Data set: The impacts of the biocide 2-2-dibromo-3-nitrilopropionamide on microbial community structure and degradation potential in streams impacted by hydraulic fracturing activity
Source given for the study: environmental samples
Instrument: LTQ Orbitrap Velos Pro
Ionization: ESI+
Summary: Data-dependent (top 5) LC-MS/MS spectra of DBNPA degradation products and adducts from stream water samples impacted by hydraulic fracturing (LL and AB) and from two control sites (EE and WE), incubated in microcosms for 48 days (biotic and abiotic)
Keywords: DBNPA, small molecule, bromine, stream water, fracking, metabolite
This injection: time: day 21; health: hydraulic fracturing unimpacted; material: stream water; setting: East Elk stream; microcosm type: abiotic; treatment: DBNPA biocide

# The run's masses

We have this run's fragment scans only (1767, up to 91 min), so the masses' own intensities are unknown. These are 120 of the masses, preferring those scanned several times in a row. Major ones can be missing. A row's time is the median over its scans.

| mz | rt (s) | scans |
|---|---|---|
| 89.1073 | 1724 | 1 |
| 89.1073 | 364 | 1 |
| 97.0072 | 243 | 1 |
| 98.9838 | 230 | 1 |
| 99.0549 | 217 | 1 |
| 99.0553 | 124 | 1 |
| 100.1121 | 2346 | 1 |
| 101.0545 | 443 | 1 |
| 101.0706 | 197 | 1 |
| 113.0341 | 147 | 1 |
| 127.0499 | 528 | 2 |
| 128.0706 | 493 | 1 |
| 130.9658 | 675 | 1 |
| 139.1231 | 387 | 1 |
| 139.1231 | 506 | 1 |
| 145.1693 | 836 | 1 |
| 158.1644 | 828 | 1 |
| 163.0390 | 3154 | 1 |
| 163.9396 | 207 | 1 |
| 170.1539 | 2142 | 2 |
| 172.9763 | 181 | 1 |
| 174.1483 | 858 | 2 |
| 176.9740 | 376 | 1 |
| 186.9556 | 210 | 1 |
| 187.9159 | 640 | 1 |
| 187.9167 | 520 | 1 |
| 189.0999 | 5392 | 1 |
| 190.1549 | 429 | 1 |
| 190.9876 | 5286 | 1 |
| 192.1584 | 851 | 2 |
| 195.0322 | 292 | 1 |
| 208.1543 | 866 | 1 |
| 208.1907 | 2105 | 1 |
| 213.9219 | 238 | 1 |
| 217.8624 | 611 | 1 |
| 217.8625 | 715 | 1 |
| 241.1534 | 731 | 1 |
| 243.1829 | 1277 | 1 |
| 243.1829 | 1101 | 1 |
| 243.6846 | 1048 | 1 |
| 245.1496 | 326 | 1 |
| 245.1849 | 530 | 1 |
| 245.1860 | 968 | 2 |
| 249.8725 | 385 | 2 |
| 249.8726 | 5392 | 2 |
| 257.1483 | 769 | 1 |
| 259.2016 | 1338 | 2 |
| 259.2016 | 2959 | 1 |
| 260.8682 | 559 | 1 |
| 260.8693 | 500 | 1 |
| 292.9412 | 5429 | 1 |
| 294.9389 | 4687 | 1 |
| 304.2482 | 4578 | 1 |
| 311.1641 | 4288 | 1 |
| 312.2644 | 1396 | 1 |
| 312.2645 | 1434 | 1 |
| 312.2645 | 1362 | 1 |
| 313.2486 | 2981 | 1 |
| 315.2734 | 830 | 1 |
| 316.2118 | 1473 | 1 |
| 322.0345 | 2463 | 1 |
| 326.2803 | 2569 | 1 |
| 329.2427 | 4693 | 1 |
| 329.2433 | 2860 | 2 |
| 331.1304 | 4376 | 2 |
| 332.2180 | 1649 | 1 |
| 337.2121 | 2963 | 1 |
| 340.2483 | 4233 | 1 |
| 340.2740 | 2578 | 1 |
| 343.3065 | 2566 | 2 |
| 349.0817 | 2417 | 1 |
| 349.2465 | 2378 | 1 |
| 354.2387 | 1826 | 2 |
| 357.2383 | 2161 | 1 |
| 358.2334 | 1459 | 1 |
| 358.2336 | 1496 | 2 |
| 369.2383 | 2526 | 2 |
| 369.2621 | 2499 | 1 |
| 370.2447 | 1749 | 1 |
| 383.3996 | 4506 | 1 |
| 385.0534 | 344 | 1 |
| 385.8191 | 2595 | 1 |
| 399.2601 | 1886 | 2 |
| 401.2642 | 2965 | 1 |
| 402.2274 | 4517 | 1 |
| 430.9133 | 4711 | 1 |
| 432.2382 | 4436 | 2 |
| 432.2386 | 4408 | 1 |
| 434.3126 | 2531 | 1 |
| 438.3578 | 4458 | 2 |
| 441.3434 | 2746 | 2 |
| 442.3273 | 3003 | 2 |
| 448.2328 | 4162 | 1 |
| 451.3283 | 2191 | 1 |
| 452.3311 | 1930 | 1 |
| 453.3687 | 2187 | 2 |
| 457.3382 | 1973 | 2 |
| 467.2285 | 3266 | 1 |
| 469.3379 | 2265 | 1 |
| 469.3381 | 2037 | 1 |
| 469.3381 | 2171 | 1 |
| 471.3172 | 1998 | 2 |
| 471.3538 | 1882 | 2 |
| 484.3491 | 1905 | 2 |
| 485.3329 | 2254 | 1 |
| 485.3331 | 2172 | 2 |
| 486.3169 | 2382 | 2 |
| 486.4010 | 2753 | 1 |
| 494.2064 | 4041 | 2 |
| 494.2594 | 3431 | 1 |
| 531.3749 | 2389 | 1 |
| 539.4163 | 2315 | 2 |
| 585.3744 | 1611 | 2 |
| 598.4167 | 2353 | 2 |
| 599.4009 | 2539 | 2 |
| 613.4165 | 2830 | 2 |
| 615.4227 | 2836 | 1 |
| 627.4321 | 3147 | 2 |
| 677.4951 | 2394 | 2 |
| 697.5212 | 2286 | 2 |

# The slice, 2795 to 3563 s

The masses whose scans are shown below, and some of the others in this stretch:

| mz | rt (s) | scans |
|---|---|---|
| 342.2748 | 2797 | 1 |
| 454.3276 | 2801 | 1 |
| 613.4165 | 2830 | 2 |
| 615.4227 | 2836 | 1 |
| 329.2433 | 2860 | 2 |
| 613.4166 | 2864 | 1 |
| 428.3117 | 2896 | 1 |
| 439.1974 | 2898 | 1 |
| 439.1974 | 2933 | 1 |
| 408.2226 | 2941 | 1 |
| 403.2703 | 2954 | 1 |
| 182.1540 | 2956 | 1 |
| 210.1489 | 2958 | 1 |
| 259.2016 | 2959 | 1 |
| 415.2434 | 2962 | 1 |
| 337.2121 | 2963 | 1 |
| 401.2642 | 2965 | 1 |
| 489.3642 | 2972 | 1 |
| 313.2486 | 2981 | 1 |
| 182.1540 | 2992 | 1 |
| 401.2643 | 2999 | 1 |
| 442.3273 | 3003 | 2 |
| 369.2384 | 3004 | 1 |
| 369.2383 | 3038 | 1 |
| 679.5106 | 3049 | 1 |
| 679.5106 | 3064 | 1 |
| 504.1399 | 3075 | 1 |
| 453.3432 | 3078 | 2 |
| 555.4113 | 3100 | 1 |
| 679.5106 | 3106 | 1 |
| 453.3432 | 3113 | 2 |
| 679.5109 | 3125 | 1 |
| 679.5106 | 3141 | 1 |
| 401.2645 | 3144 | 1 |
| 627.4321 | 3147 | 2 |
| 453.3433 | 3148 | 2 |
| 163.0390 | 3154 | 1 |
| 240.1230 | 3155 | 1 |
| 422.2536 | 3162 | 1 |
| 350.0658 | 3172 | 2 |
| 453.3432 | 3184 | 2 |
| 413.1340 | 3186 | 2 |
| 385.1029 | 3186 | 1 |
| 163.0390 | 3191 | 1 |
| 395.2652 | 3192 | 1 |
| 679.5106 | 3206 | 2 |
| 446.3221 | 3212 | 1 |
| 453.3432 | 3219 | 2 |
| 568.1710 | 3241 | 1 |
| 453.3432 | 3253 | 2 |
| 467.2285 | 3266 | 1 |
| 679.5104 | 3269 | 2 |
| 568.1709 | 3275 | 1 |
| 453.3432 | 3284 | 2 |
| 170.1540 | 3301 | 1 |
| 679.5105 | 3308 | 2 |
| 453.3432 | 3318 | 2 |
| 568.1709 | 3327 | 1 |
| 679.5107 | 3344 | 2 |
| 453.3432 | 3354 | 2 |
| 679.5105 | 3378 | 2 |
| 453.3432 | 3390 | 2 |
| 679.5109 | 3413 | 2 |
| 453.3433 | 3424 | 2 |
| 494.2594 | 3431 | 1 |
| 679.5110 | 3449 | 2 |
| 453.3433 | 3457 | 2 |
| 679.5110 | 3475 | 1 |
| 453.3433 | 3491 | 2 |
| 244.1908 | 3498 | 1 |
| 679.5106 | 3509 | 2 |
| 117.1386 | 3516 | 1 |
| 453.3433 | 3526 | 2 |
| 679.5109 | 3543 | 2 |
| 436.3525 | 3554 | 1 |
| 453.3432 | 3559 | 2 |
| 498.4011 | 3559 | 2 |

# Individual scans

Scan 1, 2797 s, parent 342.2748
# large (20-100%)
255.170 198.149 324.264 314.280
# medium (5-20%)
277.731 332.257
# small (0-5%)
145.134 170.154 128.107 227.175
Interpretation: Fragments: 255.170 C13H23N2O3+, 198.149 C11H20NO2+. Likely formula C18H35N3O3 ([M+H]+, ion C18H36N3O3+).

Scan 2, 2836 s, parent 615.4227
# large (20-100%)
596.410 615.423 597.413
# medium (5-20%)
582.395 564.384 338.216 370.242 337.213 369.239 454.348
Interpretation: Ion formula probably C31H57N4O8+. What was isolated is the M+2 isotope of that ion.

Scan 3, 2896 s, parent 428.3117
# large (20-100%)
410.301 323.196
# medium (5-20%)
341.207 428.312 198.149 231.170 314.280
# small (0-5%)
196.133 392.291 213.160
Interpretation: Peaks explained: 410.301 C22H40N3O4+, 341.207 C17H29N2O5+, 231.170 C11H23N2O3+, 198.149 C11H20NO2+. Likely formula C22H41N3O5 ([M+H]+, ion C22H42N3O5+). Likely class: Fatty Acyls.

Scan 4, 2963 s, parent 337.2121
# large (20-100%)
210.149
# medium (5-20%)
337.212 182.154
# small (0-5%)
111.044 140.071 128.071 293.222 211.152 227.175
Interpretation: Likely formula C18H28N2O4 ([M+H]+, ion C18H29N2O4+).

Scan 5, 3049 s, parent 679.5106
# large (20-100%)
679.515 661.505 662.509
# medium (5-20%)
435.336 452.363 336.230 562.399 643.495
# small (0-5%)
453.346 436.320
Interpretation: Fragments: 661.505 C36H65N6O5+, 643.495 C36H63N6O4+, 453.346 C24H45N4O4+, 452.363 C24H46N5O3+, 436.320 C24H42N3O4+, 435.336 C24H43N4O3+. Tentatively O=C1CCCCC(=O)NCCCCCCNC(=O)CCCCC(=O)NCCCCCCNC(=O)CCCCC(=O)NCCCCCCN1 (C36H66N6O6, [M+H]+).
Possible structures for C36H66N6O6 [M+H]+ (probability):
O=C1CCCCC(=O)NCCCCCCNC(=O)CCCCC(=O)NCCCCCCNC(=O)CCCCC(=O)NCCCCCCN1, p=0.63
something else, p=0.37

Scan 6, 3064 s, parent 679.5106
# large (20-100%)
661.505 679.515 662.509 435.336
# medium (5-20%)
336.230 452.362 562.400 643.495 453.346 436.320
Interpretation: Peaks explained: 661.505 C36H65N6O5+, 643.495 C36H63N6O4+, 452.362 C24H46N5O3+, 435.336 C24H43N4O3+. Tentatively O=C1CCCCC(=O)NCCCCCCNC(=O)CCCCC(=O)NCCCCCCNC(=O)CCCCC(=O)NCCCCCCN1 (C36H66N6O6, [M+H]+).
Possible structures for C36H66N6O6 [M+H]+ (probability):
O=C1CCCCC(=O)NCCCCCCNC(=O)CCCCC(=O)NCCCCCCNC(=O)CCCCC(=O)NCCCCCCN1, p=0.63
something else, p=0.37

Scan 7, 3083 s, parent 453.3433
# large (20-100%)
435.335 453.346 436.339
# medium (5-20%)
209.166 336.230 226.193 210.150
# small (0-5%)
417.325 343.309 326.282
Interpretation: Fragment formulas: 435.335 C24H43N4O3+, 417.325 C24H41N4O2+, 210.150 C12H20NO2+, 209.166 C12H21N2O+. Tentatively O=C1CCCCC(=O)NCCCCCCNC(=O)CCCCC(=O)NCCCCCCN1 (C24H44N4O4, [M+H]+).
Possible structures for C24H44N4O4 [M+H]+ (probability):
O=C1CCCCC(=O)NCCCCCCNC(=O)CCCCC(=O)NCCCCCCN1, p=0.65
O=C1CCCCCNC(=O)CCCCCNC(=O)CCCCCNC(=O)CCCCCN1, p=0.08
something else, p=0.27

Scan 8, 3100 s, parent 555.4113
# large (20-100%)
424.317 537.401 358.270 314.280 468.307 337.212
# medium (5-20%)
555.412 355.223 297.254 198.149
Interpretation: Fragments: 537.401 C29H53N4O5+, 468.307 C24H42N3O6+, 424.317 C23H42N3O4+, 358.270 C18H36N3O4+, 337.212 C18H29N2O4+, 314.280 C17H36N3O2+. Likely formula C29H54N4O6 ([M+H]+, ion C29H55N4O6+).

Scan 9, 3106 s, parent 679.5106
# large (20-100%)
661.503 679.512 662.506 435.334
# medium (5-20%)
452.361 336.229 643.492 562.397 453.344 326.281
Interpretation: Peaks explained: 661.503 C36H65N6O5+, 435.334 C24H43N4O3+. Tentatively O=C1CCCCC(=O)NCCCCCCNC(=O)CCCCC(=O)NCCCCCCNC(=O)CCCCC(=O)NCCCCCCN1 (C36H66N6O6, [M+H]+).
Possible structures for C36H66N6O6 [M+H]+ (probability):
O=C1CCCCC(=O)NCCCCCCNC(=O)CCCCC(=O)NCCCCCCNC(=O)CCCCC(=O)NCCCCCCN1, p=0.63
something else, p=0.37

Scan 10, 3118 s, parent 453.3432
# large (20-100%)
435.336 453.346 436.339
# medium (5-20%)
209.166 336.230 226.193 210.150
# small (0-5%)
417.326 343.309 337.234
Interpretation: Peaks explained: 435.336 C24H43N4O3+, 210.150 C12H20NO2+, 209.166 C12H21N2O+. Tentatively O=C1CCCCC(=O)NCCCCCCNC(=O)CCCCC(=O)NCCCCCCN1 (C24H44N4O4, [M+H]+).
Possible structures for C24H44N4O4 [M+H]+ (probability):
O=C1CCCCC(=O)NCCCCCCNC(=O)CCCCC(=O)NCCCCCCN1, p=0.65
O=C1CCCCCNC(=O)CCCCCNC(=O)CCCCCNC(=O)CCCCCN1, p=0.08
something else, p=0.27

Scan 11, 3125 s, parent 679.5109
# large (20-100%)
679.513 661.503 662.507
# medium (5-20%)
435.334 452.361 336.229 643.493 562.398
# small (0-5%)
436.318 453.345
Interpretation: Fragments: 661.503 C36H65N6O5+, 435.334 C24H43N4O3+. Tentatively O=C1CCCCC(=O)NCCCCCCNC(=O)CCCCC(=O)NCCCCCCNC(=O)CCCCC(=O)NCCCCCCN1 (C36H66N6O6, [M+H]+).
Possible structures for C36H66N6O6 [M+H]+ (probability):
O=C1CCCCC(=O)NCCCCCCNC(=O)CCCCC(=O)NCCCCCCNC(=O)CCCCC(=O)NCCCCCCN1, p=0.64
something else, p=0.36

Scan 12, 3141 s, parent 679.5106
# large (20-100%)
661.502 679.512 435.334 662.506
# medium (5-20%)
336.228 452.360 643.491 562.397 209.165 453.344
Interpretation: Fragment formulas: 661.502 C36H65N6O5+, 643.491 C36H63N6O4+, 562.397 C30H52N5O5+, 452.360 C24H46N5O3+, 435.334 C24H43N4O3+, 336.228 C18H30N3O3+. Tentatively O=C1CCCCC(=O)NCCCCCCNC(=O)CCCCC(=O)NCCCCCCNC(=O)CCCCC(=O)NCCCCCCN1 (C36H66N6O6, [M+H]+).
Possible structures for C36H66N6O6 [M+H]+ (probability):
O=C1CCCCC(=O)NCCCCCCNC(=O)CCCCC(=O)NCCCCCCNC(=O)CCCCC(=O)NCCCCCCN1, p=0.64
something else, p=0.36

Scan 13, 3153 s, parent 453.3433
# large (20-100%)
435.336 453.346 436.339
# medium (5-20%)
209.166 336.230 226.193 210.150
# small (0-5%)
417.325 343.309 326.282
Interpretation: Fragment formulas: 435.336 C24H43N4O3+, 210.150 C12H20NO2+, 209.166 C12H21N2O+. Tentatively O=C1CCCCC(=O)NCCCCCCNC(=O)CCCCC(=O)NCCCCCCN1 (C24H44N4O4, [M+H]+). Likely class: Lactams.
Possible structures for C24H44N4O4 [M+H]+ (probability):
O=C1CCCCC(=O)NCCCCCCNC(=O)CCCCC(=O)NCCCCCCN1, p=0.65
O=C1CCCCCNC(=O)CCCCCNC(=O)CCCCCNC(=O)CCCCCN1, p=0.08
something else, p=0.27

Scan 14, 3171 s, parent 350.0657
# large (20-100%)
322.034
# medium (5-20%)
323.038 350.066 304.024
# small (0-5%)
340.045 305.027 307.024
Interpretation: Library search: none. Candidate ion formulas, none certain: C19H12NO6+ 0.29. Mass differences fit C2H4 to 322.034, C2H6O to 304.024.

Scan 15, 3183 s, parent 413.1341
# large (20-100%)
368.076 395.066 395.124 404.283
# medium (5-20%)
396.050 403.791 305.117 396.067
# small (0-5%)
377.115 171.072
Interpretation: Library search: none. No formula scored well. Mass differences fit H2O to 395.124, C2H7N to 368.076.

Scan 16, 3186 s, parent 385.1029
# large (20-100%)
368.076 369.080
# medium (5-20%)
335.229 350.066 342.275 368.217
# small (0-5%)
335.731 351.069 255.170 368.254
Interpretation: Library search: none. No formula scored well. Mass differences fit NH3 to 368.076, H2O + NH3 to 350.066.

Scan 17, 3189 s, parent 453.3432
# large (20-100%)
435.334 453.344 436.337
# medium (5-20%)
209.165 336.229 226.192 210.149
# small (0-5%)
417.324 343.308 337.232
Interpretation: Tentatively O=C1CCCCC(=O)NCCCCCCNC(=O)CCCCC(=O)NCCCCCCN1 (C24H44N4O4, [M+H]+).
Possible structures for C24H44N4O4 [M+H]+ (probability):
O=C1CCCCC(=O)NCCCCCCNC(=O)CCCCC(=O)NCCCCCCN1, p=0.65
O=C1CCCCCNC(=O)CCCCCNC(=O)CCCCCNC(=O)CCCCCN1, p=0.08
something else, p=0.27

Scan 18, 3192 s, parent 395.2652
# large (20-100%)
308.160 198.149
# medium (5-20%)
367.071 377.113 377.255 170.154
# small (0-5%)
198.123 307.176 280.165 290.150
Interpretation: Assigned ions: 377.255 C20H33N4O3+, 308.160 C15H22N3O4+, 198.149 C11H20NO2+, 170.154 C10H20NO+. Ion formula C20H35N4O4+; adduct and structure open.

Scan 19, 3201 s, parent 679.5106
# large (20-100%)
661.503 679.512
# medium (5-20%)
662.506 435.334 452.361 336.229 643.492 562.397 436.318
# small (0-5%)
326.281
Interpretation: Assigned product ions: 661.503 C36H65N6O5+, 452.361 C24H46N5O3+, 435.334 C24H43N4O3+, 336.229 C18H30N3O3+. Tentatively O=C1CCCCC(=O)NCCCCCCNC(=O)CCCCC(=O)NCCCCCCNC(=O)CCCCC(=O)NCCCCCCN1 (C36H66N6O6, [M+H]+).
Possible structures for C36H66N6O6 [M+H]+ (probability):
O=C1CCCCC(=O)NCCCCCCNC(=O)CCCCC(=O)NCCCCCCNC(=O)CCCCC(=O)NCCCCCCN1, p=0.64
something else, p=0.36

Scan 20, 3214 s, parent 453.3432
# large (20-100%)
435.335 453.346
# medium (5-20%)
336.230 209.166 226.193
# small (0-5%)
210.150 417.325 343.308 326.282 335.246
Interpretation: Tentatively O=C1CCCCC(=O)NCCCCCCNC(=O)CCCCC(=O)NCCCCCCN1 (C24H44N4O4, [M+H]+).
Possible structures for C24H44N4O4 [M+H]+ (probability):
O=C1CCCCC(=O)NCCCCCCNC(=O)CCCCC(=O)NCCCCCCN1, p=0.64
O=C1CCCCCNC(=O)CCCCCNC(=O)CCCCCNC(=O)CCCCCN1, p=0.08
something else, p=0.28

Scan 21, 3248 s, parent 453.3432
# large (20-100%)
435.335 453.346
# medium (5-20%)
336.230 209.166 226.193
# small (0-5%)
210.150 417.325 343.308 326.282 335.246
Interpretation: Peaks explained: 435.335 C24H43N4O3+, 209.166 C12H21N2O+. Tentatively O=C1CCCCC(=O)NCCCCCCNC(=O)CCCCC(=O)NCCCCCCN1 (C24H44N4O4, [M+H]+). Likely class: Lactams.
Possible structures for C24H44N4O4 [M+H]+ (probability):
O=C1CCCCC(=O)NCCCCCCNC(=O)CCCCC(=O)NCCCCCCN1, p=0.64
O=C1CCCCCNC(=O)CCCCCNC(=O)CCCCCNC(=O)CCCCCN1, p=0.08
something else, p=0.28

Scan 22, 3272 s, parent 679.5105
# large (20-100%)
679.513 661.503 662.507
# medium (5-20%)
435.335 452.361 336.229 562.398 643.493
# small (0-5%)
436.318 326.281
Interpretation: Peaks explained: 661.503 C36H65N6O5+, 452.361 C24H46N5O3+, 435.335 C24H43N4O3+. Tentatively O=C1CCCCC(=O)NCCCCCCNC(=O)CCCCC(=O)NCCCCCCNC(=O)CCCCC(=O)NCCCCCCN1 (C36H66N6O6, [M+H]+).
Possible structures for C36H66N6O6 [M+H]+ (probability):
O=C1CCCCC(=O)NCCCCCCNC(=O)CCCCC(=O)NCCCCCCNC(=O)CCCCC(=O)NCCCCCCN1, p=0.64
something else, p=0.36

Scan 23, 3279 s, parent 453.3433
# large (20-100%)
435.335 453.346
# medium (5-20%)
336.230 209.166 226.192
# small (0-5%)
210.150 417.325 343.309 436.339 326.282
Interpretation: Assigned product ions: 435.335 C24H43N4O3+, 210.150 C12H20NO2+, 209.166 C12H21N2O+. Tentatively O=C1CCCCC(=O)NCCCCCCNC(=O)CCCCC(=O)NCCCCCCN1 (C24H44N4O4, [M+H]+). Likely class: Lactams.
Possible structures for C24H44N4O4 [M+H]+ (probability):
O=C1CCCCC(=O)NCCCCCCNC(=O)CCCCC(=O)NCCCCCCN1, p=0.65
O=C1CCCCCNC(=O)CCCCCNC(=O)CCCCCNC(=O)CCCCCN1, p=0.08
something else, p=0.27

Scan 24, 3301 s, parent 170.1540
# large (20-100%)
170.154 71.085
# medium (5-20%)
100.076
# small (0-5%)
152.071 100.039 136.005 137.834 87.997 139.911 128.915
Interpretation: Ion formula probably C10H20NO+. May be an in-source fragment.

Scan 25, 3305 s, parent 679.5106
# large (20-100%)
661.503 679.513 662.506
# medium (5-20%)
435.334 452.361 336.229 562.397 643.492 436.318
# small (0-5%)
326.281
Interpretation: Fragment formulas: 661.503 C36H65N6O5+, 452.361 C24H46N5O3+, 435.334 C24H43N4O3+, 336.229 C18H30N3O3+. Tentatively O=C1CCCCC(=O)NCCCCCCNC(=O)CCCCC(=O)NCCCCCCNC(=O)CCCCC(=O)NCCCCCCN1 (C36H66N6O6, [M+H]+).
Possible structures for C36H66N6O6 [M+H]+ (probability):
O=C1CCCCC(=O)NCCCCCCNC(=O)CCCCC(=O)NCCCCCCNC(=O)CCCCC(=O)NCCCCCCN1, p=0.64
something else, p=0.36

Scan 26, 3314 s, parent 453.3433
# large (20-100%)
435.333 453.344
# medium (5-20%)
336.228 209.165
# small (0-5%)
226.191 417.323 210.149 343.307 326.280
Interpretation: Peaks explained: 435.333 C24H43N4O3+, 336.228 C18H30N3O3+. Tentatively O=C1CCCCC(=O)NCCCCCCNC(=O)CCCCC(=O)NCCCCCCN1 (C24H44N4O4, [M+H]+).
Possible structures for C24H44N4O4 [M+H]+ (probability):
O=C1CCCCC(=O)NCCCCCCNC(=O)CCCCC(=O)NCCCCCCN1, p=0.64
O=C1CCCCCNC(=O)CCCCCNC(=O)CCCCCNC(=O)CCCCCN1, p=0.08
something else, p=0.28

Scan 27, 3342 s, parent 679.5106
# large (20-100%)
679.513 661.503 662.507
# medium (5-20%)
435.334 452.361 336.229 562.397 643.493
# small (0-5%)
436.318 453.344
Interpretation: Assigned ions: 661.503 C36H65N6O5+, 452.361 C24H46N5O3+, 435.334 C24H43N4O3+. Tentatively O=C1CCCCC(=O)NCCCCCCNC(=O)CCCCC(=O)NCCCCCCNC(=O)CCCCC(=O)NCCCCCCN1 (C36H66N6O6, [M+H]+).
Possible structures for C36H66N6O6 [M+H]+ (probability):
O=C1CCCCC(=O)NCCCCCCNC(=O)CCCCC(=O)NCCCCCCNC(=O)CCCCC(=O)NCCCCCCN1, p=0.63
something else, p=0.37

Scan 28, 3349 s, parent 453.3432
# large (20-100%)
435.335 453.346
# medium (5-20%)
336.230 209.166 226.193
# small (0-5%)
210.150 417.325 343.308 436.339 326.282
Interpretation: Assigned ions: 435.335 C24H43N4O3+, 210.150 C12H20NO2+, 209.166 C12H21N2O+. Tentatively O=C1CCCCC(=O)NCCCCCCNC(=O)CCCCC(=O)NCCCCCCN1 (C24H44N4O4, [M+H]+).
Possible structures for C24H44N4O4 [M+H]+ (probability):
O=C1CCCCC(=O)NCCCCCCNC(=O)CCCCC(=O)NCCCCCCN1, p=0.65
O=C1CCCCCNC(=O)CCCCCNC(=O)CCCCCNC(=O)CCCCCN1, p=0.08
something else, p=0.27

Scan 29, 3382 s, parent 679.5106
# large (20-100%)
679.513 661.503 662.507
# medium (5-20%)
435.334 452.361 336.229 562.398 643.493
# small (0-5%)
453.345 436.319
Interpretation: Fragments: 661.503 C36H65N6O5+, 452.361 C24H46N5O3+, 435.334 C24H43N4O3+. Tentatively O=C1CCCCC(=O)NCCCCCCNC(=O)CCCCC(=O)NCCCCCCNC(=O)CCCCC(=O)NCCCCCCN1 (C36H66N6O6, [M+H]+).
Possible structures for C36H66N6O6 [M+H]+ (probability):
O=C1CCCCC(=O)NCCCCCCNC(=O)CCCCC(=O)NCCCCCCNC(=O)CCCCC(=O)NCCCCCCN1, p=0.62
something else, p=0.38

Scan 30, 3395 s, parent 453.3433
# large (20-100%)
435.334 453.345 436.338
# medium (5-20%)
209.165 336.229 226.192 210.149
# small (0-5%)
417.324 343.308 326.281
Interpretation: Assigned ions: 435.334 C24H43N4O3+, 336.229 C18H30N3O3+, 209.165 C12H21N2O+. Tentatively O=C1CCCCC(=O)NCCCCCCNC(=O)CCCCC(=O)NCCCCCCN1 (C24H44N4O4, [M+H]+).
Possible structures for C24H44N4O4 [M+H]+ (probability):
O=C1CCCCC(=O)NCCCCCCNC(=O)CCCCC(=O)NCCCCCCN1, p=0.65
O=C1CCCCCNC(=O)CCCCCNC(=O)CCCCCNC(=O)CCCCCN1, p=0.08
something else, p=0.27

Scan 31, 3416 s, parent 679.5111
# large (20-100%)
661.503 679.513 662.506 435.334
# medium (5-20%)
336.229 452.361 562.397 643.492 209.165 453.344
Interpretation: Assigned product ions: 661.503 C36H65N6O5+, 435.334 C24H43N4O3+. Tentatively O=C1CCCCC(=O)NCCCCCCNC(=O)CCCCC(=O)NCCCCCCNC(=O)CCCCC(=O)NCCCCCCN1 (C36H66N6O6, [M+H]+).
Possible structures for C36H66N6O6 [M+H]+ (probability):
O=C1CCCCC(=O)NCCCCCCNC(=O)CCCCC(=O)NCCCCCCNC(=O)CCCCC(=O)NCCCCCCN1, p=0.64
something else, p=0.36

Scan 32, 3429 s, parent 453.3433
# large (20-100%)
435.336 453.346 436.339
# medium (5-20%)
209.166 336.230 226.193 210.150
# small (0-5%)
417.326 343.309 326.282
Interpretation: Assigned ions: 435.336 C24H43N4O3+, 210.150 C12H20NO2+, 209.166 C12H21N2O+. Tentatively O=C1CCCCC(=O)NCCCCCCNC(=O)CCCCC(=O)NCCCCCCN1 (C24H44N4O4, [M+H]+).
Possible structures for C24H44N4O4 [M+H]+ (probability):
O=C1CCCCC(=O)NCCCCCCNC(=O)CCCCC(=O)NCCCCCCN1, p=0.65
O=C1CCCCCNC(=O)CCCCCNC(=O)CCCCCNC(=O)CCCCCN1, p=0.08
something else, p=0.27

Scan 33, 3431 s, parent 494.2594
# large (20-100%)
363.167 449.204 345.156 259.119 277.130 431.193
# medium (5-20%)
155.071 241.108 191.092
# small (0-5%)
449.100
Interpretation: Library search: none. Candidate ion formulas, none certain: C22H40NO11+ 0.55. Assuming C22H40NO11+: assigned ions: 449.204 C20H33O11+, 431.193 C20H31O10+, 363.167 C16H27O9+, 345.156 C16H25O8+, 277.130 C12H21O7+, 259.119 C12H19O6+. Mass differences fit C2H7N to 449.204.

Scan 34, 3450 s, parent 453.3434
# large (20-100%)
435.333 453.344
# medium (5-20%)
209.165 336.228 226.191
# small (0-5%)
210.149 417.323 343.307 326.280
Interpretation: Assigned ions: 435.333 C24H43N4O3+, 209.165 C12H21N2O+. Tentatively O=C1CCCCC(=O)NCCCCCCNC(=O)CCCCC(=O)NCCCCCCN1 (C24H44N4O4, [M+H]+). Likely class: Lactams.
Possible structures for C24H44N4O4 [M+H]+ (probability):
O=C1CCCCC(=O)NCCCCCCNC(=O)CCCCC(=O)NCCCCCCN1, p=0.64
O=C1CCCCCNC(=O)CCCCCNC(=O)CCCCCNC(=O)CCCCCN1, p=0.08
something else, p=0.28

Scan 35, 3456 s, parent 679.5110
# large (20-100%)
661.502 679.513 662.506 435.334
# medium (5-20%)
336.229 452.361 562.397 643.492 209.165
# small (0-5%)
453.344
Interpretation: Fragments: 661.502 C36H65N6O5+, 435.334 C24H43N4O3+. Tentatively O=C1CCCCC(=O)NCCCCCCNC(=O)CCCCC(=O)NCCCCCCNC(=O)CCCCC(=O)NCCCCCCN1 (C36H66N6O6, [M+H]+).
Possible structures for C36H66N6O6 [M+H]+ (probability):
O=C1CCCCC(=O)NCCCCCCNC(=O)CCCCC(=O)NCCCCCCNC(=O)CCCCC(=O)NCCCCCCN1, p=0.64
something else, p=0.36

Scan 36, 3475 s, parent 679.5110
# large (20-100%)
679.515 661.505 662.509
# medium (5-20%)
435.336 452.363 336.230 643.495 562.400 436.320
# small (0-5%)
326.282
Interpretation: Fragments: 661.505 C36H65N6O5+, 643.495 C36H63N6O4+, 452.363 C24H46N5O3+, 436.320 C24H42N3O4+, 435.336 C24H43N4O3+. Tentatively O=C1CCCCC(=O)NCCCCCCNC(=O)CCCCC(=O)NCCCCCCNC(=O)CCCCC(=O)NCCCCCCN1 (C36H66N6O6, [M+H]+).
Possible structures for C36H66N6O6 [M+H]+ (probability):
O=C1CCCCC(=O)NCCCCCCNC(=O)CCCCC(=O)NCCCCCCNC(=O)CCCCC(=O)NCCCCCCN1, p=0.64
something else, p=0.36

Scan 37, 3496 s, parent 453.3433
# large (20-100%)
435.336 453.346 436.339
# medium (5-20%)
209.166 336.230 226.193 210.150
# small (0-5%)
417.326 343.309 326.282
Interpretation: Peaks explained: 435.336 C24H43N4O3+, 210.150 C12H20NO2+, 209.166 C12H21N2O+. Tentatively O=C1CCCCC(=O)NCCCCCCNC(=O)CCCCC(=O)NCCCCCCN1 (C24H44N4O4, [M+H]+).
Possible structures for C24H44N4O4 [M+H]+ (probability):
O=C1CCCCC(=O)NCCCCCCNC(=O)CCCCC(=O)NCCCCCCN1, p=0.65
O=C1CCCCCNC(=O)CCCCCNC(=O)CCCCCNC(=O)CCCCCN1, p=0.08
something else, p=0.27

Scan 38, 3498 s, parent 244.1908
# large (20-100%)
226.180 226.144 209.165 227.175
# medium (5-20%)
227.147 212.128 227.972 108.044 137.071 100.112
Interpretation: Fragment formulas: 226.180 C13H24NO2+, 108.044 C6H6NO+. Ion formula probably C13H26NO3+. Some main peaks are unassigned, so the spectrum may be mixed.

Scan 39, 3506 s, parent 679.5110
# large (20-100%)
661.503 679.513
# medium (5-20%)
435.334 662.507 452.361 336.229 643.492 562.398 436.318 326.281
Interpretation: Peaks explained: 661.503 C36H65N6O5+, 435.334 C24H43N4O3+. Tentatively O=C1CCCCC(=O)NCCCCCCNC(=O)CCCCC(=O)NCCCCCCNC(=O)CCCCC(=O)NCCCCCCN1 (C36H66N6O6, [M+H]+).
Possible structures for C36H66N6O6 [M+H]+ (probability):
O=C1CCCCC(=O)NCCCCCCNC(=O)CCCCC(=O)NCCCCCCNC(=O)CCCCC(=O)NCCCCCCN1, p=0.64
something else, p=0.36

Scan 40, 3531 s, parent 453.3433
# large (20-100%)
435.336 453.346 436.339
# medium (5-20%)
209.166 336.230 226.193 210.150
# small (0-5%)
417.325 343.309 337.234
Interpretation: Peaks explained: 435.336 C24H43N4O3+, 209.166 C12H21N2O+. Tentatively O=C1CCCCC(=O)NCCCCCCNC(=O)CCCCC(=O)NCCCCCCN1 (C24H44N4O4, [M+H]+).
Possible structures for C24H44N4O4 [M+H]+ (probability):
O=C1CCCCC(=O)NCCCCCCNC(=O)CCCCC(=O)NCCCCCCN1, p=0.65
O=C1CCCCCNC(=O)CCCCCNC(=O)CCCCCNC(=O)CCCCCN1, p=0.08
something else, p=0.27

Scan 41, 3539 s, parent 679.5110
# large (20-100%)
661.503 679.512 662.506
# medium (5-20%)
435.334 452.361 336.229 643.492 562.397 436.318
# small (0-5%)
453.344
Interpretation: Assigned product ions: 661.503 C36H65N6O5+, 452.361 C24H46N5O3+, 435.334 C24H43N4O3+. Tentatively O=C1CCCCC(=O)NCCCCCCNC(=O)CCCCC(=O)NCCCCCCNC(=O)CCCCC(=O)NCCCCCCN1 (C36H66N6O6, [M+H]+).
Possible structures for C36H66N6O6 [M+H]+ (probability):
O=C1CCCCC(=O)NCCCCCCNC(=O)CCCCC(=O)NCCCCCCNC(=O)CCCCC(=O)NCCCCCCN1, p=0.64
something else, p=0.36

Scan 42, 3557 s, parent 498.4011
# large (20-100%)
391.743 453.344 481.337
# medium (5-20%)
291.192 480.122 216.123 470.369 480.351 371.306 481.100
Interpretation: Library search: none. No formula scored well. Mass differences fit C2H4 to 470.369, C2H7N to 453.344.

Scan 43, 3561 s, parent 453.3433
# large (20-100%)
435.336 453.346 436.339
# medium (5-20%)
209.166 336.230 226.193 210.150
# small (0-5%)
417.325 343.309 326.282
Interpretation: Assigned product ions: 435.336 C24H43N4O3+, 210.150 C12H20NO2+, 209.166 C12H21N2O+. Tentatively O=C1CCCCC(=O)NCCCCCCNC(=O)CCCCC(=O)NCCCCCCN1 (C24H44N4O4, [M+H]+).
Possible structures for C24H44N4O4 [M+H]+ (probability):
O=C1CCCCC(=O)NCCCCCCNC(=O)CCCCC(=O)NCCCCCCN1, p=0.65
O=C1CCCCCNC(=O)CCCCCNC(=O)CCCCCNC(=O)CCCCCN1, p=0.08
something else, p=0.27

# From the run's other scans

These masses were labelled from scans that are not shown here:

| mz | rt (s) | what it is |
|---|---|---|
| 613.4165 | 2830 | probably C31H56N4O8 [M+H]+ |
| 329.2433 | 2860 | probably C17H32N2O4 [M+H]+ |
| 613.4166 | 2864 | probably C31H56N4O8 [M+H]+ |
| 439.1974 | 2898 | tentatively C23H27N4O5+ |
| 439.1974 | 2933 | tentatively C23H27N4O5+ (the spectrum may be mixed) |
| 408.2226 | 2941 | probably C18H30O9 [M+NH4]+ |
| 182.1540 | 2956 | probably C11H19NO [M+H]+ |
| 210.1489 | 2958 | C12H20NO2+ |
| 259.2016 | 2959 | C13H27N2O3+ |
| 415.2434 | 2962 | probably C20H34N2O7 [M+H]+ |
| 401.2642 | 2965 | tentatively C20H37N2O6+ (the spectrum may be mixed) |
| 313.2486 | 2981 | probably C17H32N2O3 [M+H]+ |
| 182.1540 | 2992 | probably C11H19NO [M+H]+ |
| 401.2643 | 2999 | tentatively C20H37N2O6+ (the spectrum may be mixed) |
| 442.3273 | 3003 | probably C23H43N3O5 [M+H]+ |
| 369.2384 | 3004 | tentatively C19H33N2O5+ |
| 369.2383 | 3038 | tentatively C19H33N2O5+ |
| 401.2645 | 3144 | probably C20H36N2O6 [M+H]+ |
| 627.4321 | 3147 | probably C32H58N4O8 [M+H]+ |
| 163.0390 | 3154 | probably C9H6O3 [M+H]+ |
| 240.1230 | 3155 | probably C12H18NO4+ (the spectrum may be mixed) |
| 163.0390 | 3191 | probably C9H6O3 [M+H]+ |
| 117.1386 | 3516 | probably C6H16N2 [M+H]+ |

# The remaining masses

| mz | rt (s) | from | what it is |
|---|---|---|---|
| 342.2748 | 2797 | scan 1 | probably C18H35N3O3 [M+H]+ |
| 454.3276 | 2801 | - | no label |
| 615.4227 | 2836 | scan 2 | perhaps an isotope peak of C31H57N4O8+ |
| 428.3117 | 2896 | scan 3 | probably C22H41N3O5 [M+H]+ |
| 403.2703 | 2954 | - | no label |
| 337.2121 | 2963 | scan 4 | probably C18H28N2O4 [M+H]+ |
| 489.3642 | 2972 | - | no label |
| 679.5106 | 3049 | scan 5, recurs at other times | tentatively O=C1CCCCC(=O)NCCCCCCNC(=O)CCCCC(=O)NCCCCCCNC(=O)CCCCC(=O)NCCCCCCN1, C36H66N6O6 [M+H]+, usually a lab contaminant (perhaps background, or a peak's tail) |
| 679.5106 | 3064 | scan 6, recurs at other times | tentatively O=C1CCCCC(=O)NCCCCCCNC(=O)CCCCC(=O)NCCCCCCNC(=O)CCCCC(=O)NCCCCCCN1, C36H66N6O6 [M+H]+, usually a lab contaminant (perhaps background, or a peak's tail) |
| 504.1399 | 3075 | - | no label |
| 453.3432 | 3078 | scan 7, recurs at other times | tentatively O=C1CCCCC(=O)NCCCCCCNC(=O)CCCCC(=O)NCCCCCCN1, C24H44N4O4 [M+H]+, usually a lab contaminant (perhaps background, or a peak's tail) |
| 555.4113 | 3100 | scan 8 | probably C29H54N4O6 [M+H]+ |
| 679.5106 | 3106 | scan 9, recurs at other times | tentatively O=C1CCCCC(=O)NCCCCCCNC(=O)CCCCC(=O)NCCCCCCNC(=O)CCCCC(=O)NCCCCCCN1, C36H66N6O6 [M+H]+, usually a lab contaminant (perhaps background, or a peak's tail) |
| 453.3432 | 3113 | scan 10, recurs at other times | tentatively O=C1CCCCC(=O)NCCCCCCNC(=O)CCCCC(=O)NCCCCCCN1, C24H44N4O4 [M+H]+, usually a lab contaminant (perhaps background, or a peak's tail) |
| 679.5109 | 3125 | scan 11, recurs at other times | tentatively O=C1CCCCC(=O)NCCCCCCNC(=O)CCCCC(=O)NCCCCCCNC(=O)CCCCC(=O)NCCCCCCN1, C36H66N6O6 [M+H]+, usually a lab contaminant (perhaps background, or a peak's tail) |
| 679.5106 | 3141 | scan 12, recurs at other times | tentatively O=C1CCCCC(=O)NCCCCCCNC(=O)CCCCC(=O)NCCCCCCNC(=O)CCCCC(=O)NCCCCCCN1, C36H66N6O6 [M+H]+, usually a lab contaminant (perhaps background, or a peak's tail) |
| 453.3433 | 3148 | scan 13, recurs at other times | tentatively O=C1CCCCC(=O)NCCCCCCNC(=O)CCCCC(=O)NCCCCCCN1, C24H44N4O4 [M+H]+, usually a lab contaminant (perhaps background, or a peak's tail) |
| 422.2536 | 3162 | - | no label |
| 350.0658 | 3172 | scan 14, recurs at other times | no label (perhaps background, or a peak's tail) |
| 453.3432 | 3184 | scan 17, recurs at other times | tentatively O=C1CCCCC(=O)NCCCCCCNC(=O)CCCCC(=O)NCCCCCCN1, C24H44N4O4 [M+H]+, usually a lab contaminant (perhaps background, or a peak's tail) |
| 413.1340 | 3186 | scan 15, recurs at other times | no label (perhaps background, or a peak's tail) |
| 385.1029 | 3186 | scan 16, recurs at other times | no label (perhaps background, or a peak's tail) |
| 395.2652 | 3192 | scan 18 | C20H35N4O4+ |
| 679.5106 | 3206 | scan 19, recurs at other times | tentatively O=C1CCCCC(=O)NCCCCCCNC(=O)CCCCC(=O)NCCCCCCNC(=O)CCCCC(=O)NCCCCCCN1, C36H66N6O6 [M+H]+, usually a lab contaminant (perhaps background, or a peak's tail) |
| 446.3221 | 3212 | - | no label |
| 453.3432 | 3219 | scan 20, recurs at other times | tentatively O=C1CCCCC(=O)NCCCCCCNC(=O)CCCCC(=O)NCCCCCCN1, C24H44N4O4 [M+H]+, usually a lab contaminant (perhaps background, or a peak's tail) |
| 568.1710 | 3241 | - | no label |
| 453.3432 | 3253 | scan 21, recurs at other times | tentatively O=C1CCCCC(=O)NCCCCCCNC(=O)CCCCC(=O)NCCCCCCN1, C24H44N4O4 [M+H]+, usually a lab contaminant (perhaps background, or a peak's tail) |
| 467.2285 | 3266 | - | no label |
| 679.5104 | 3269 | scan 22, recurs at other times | tentatively O=C1CCCCC(=O)NCCCCCCNC(=O)CCCCC(=O)NCCCCCCNC(=O)CCCCC(=O)NCCCCCCN1, C36H66N6O6 [M+H]+, usually a lab contaminant (perhaps background, or a peak's tail) |
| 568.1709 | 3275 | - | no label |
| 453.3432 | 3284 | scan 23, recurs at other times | tentatively O=C1CCCCC(=O)NCCCCCCNC(=O)CCCCC(=O)NCCCCCCN1, C24H44N4O4 [M+H]+, usually a lab contaminant (perhaps background, or a peak's tail) |
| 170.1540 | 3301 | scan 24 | tentatively C10H20NO+ |
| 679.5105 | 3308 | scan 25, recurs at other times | tentatively O=C1CCCCC(=O)NCCCCCCNC(=O)CCCCC(=O)NCCCCCCNC(=O)CCCCC(=O)NCCCCCCN1, C36H66N6O6 [M+H]+, usually a lab contaminant (perhaps background, or a peak's tail) |
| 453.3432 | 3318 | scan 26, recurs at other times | tentatively O=C1CCCCC(=O)NCCCCCCNC(=O)CCCCC(=O)NCCCCCCN1, C24H44N4O4 [M+H]+, usually a lab contaminant (perhaps background, or a peak's tail) |
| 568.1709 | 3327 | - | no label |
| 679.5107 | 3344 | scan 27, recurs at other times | tentatively O=C1CCCCC(=O)NCCCCCCNC(=O)CCCCC(=O)NCCCCCCNC(=O)CCCCC(=O)NCCCCCCN1, C36H66N6O6 [M+H]+, usually a lab contaminant (perhaps background, or a peak's tail) |
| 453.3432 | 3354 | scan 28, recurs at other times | tentatively O=C1CCCCC(=O)NCCCCCCNC(=O)CCCCC(=O)NCCCCCCN1, C24H44N4O4 [M+H]+, usually a lab contaminant (perhaps background, or a peak's tail) |
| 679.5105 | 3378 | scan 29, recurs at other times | tentatively O=C1CCCCC(=O)NCCCCCCNC(=O)CCCCC(=O)NCCCCCCNC(=O)CCCCC(=O)NCCCCCCN1, C36H66N6O6 [M+H]+, usually a lab contaminant (perhaps background, or a peak's tail) |
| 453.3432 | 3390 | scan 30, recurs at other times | tentatively O=C1CCCCC(=O)NCCCCCCNC(=O)CCCCC(=O)NCCCCCCN1, C24H44N4O4 [M+H]+, usually a lab contaminant (perhaps background, or a peak's tail) |
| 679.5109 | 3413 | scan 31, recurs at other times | tentatively O=C1CCCCC(=O)NCCCCCCNC(=O)CCCCC(=O)NCCCCCCNC(=O)CCCCC(=O)NCCCCCCN1, C36H66N6O6 [M+H]+, usually a lab contaminant (perhaps background, or a peak's tail) |
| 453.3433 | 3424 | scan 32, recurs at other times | tentatively O=C1CCCCC(=O)NCCCCCCNC(=O)CCCCC(=O)NCCCCCCN1, C24H44N4O4 [M+H]+, usually a lab contaminant (perhaps background, or a peak's tail) |
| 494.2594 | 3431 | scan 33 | no label |
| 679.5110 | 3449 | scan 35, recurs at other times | tentatively O=C1CCCCC(=O)NCCCCCCNC(=O)CCCCC(=O)NCCCCCCNC(=O)CCCCC(=O)NCCCCCCN1, C36H66N6O6 [M+H]+, usually a lab contaminant (perhaps background, or a peak's tail) |
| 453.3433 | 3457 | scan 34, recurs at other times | tentatively O=C1CCCCC(=O)NCCCCCCNC(=O)CCCCC(=O)NCCCCCCN1, C24H44N4O4 [M+H]+, usually a lab contaminant (perhaps background, or a peak's tail) |
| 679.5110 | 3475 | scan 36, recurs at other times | tentatively O=C1CCCCC(=O)NCCCCCCNC(=O)CCCCC(=O)NCCCCCCNC(=O)CCCCC(=O)NCCCCCCN1, C36H66N6O6 [M+H]+, usually a lab contaminant (perhaps background, or a peak's tail) |
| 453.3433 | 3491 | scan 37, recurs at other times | tentatively O=C1CCCCC(=O)NCCCCCCNC(=O)CCCCC(=O)NCCCCCCN1, C24H44N4O4 [M+H]+, usually a lab contaminant (perhaps background, or a peak's tail) |
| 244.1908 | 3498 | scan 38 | tentatively C13H26NO3+ (the spectrum may be mixed) |
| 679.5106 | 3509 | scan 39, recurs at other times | tentatively O=C1CCCCC(=O)NCCCCCCNC(=O)CCCCC(=O)NCCCCCCNC(=O)CCCCC(=O)NCCCCCCN1, C36H66N6O6 [M+H]+, usually a lab contaminant (perhaps background, or a peak's tail) |
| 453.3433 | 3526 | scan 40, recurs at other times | tentatively O=C1CCCCC(=O)NCCCCCCNC(=O)CCCCC(=O)NCCCCCCN1, C24H44N4O4 [M+H]+, usually a lab contaminant (perhaps background, or a peak's tail) |
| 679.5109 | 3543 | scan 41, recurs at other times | tentatively O=C1CCCCC(=O)NCCCCCCNC(=O)CCCCC(=O)NCCCCCCNC(=O)CCCCC(=O)NCCCCCCN1, C36H66N6O6 [M+H]+, usually a lab contaminant (perhaps background, or a peak's tail) |
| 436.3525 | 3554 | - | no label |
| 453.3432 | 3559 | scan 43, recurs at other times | tentatively O=C1CCCCC(=O)NCCCCCCNC(=O)CCCCC(=O)NCCCCCCN1, C24H44N4O4 [M+H]+, usually a lab contaminant (perhaps background, or a peak's tail) |
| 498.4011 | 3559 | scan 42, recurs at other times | no label (perhaps background, or a peak's tail) |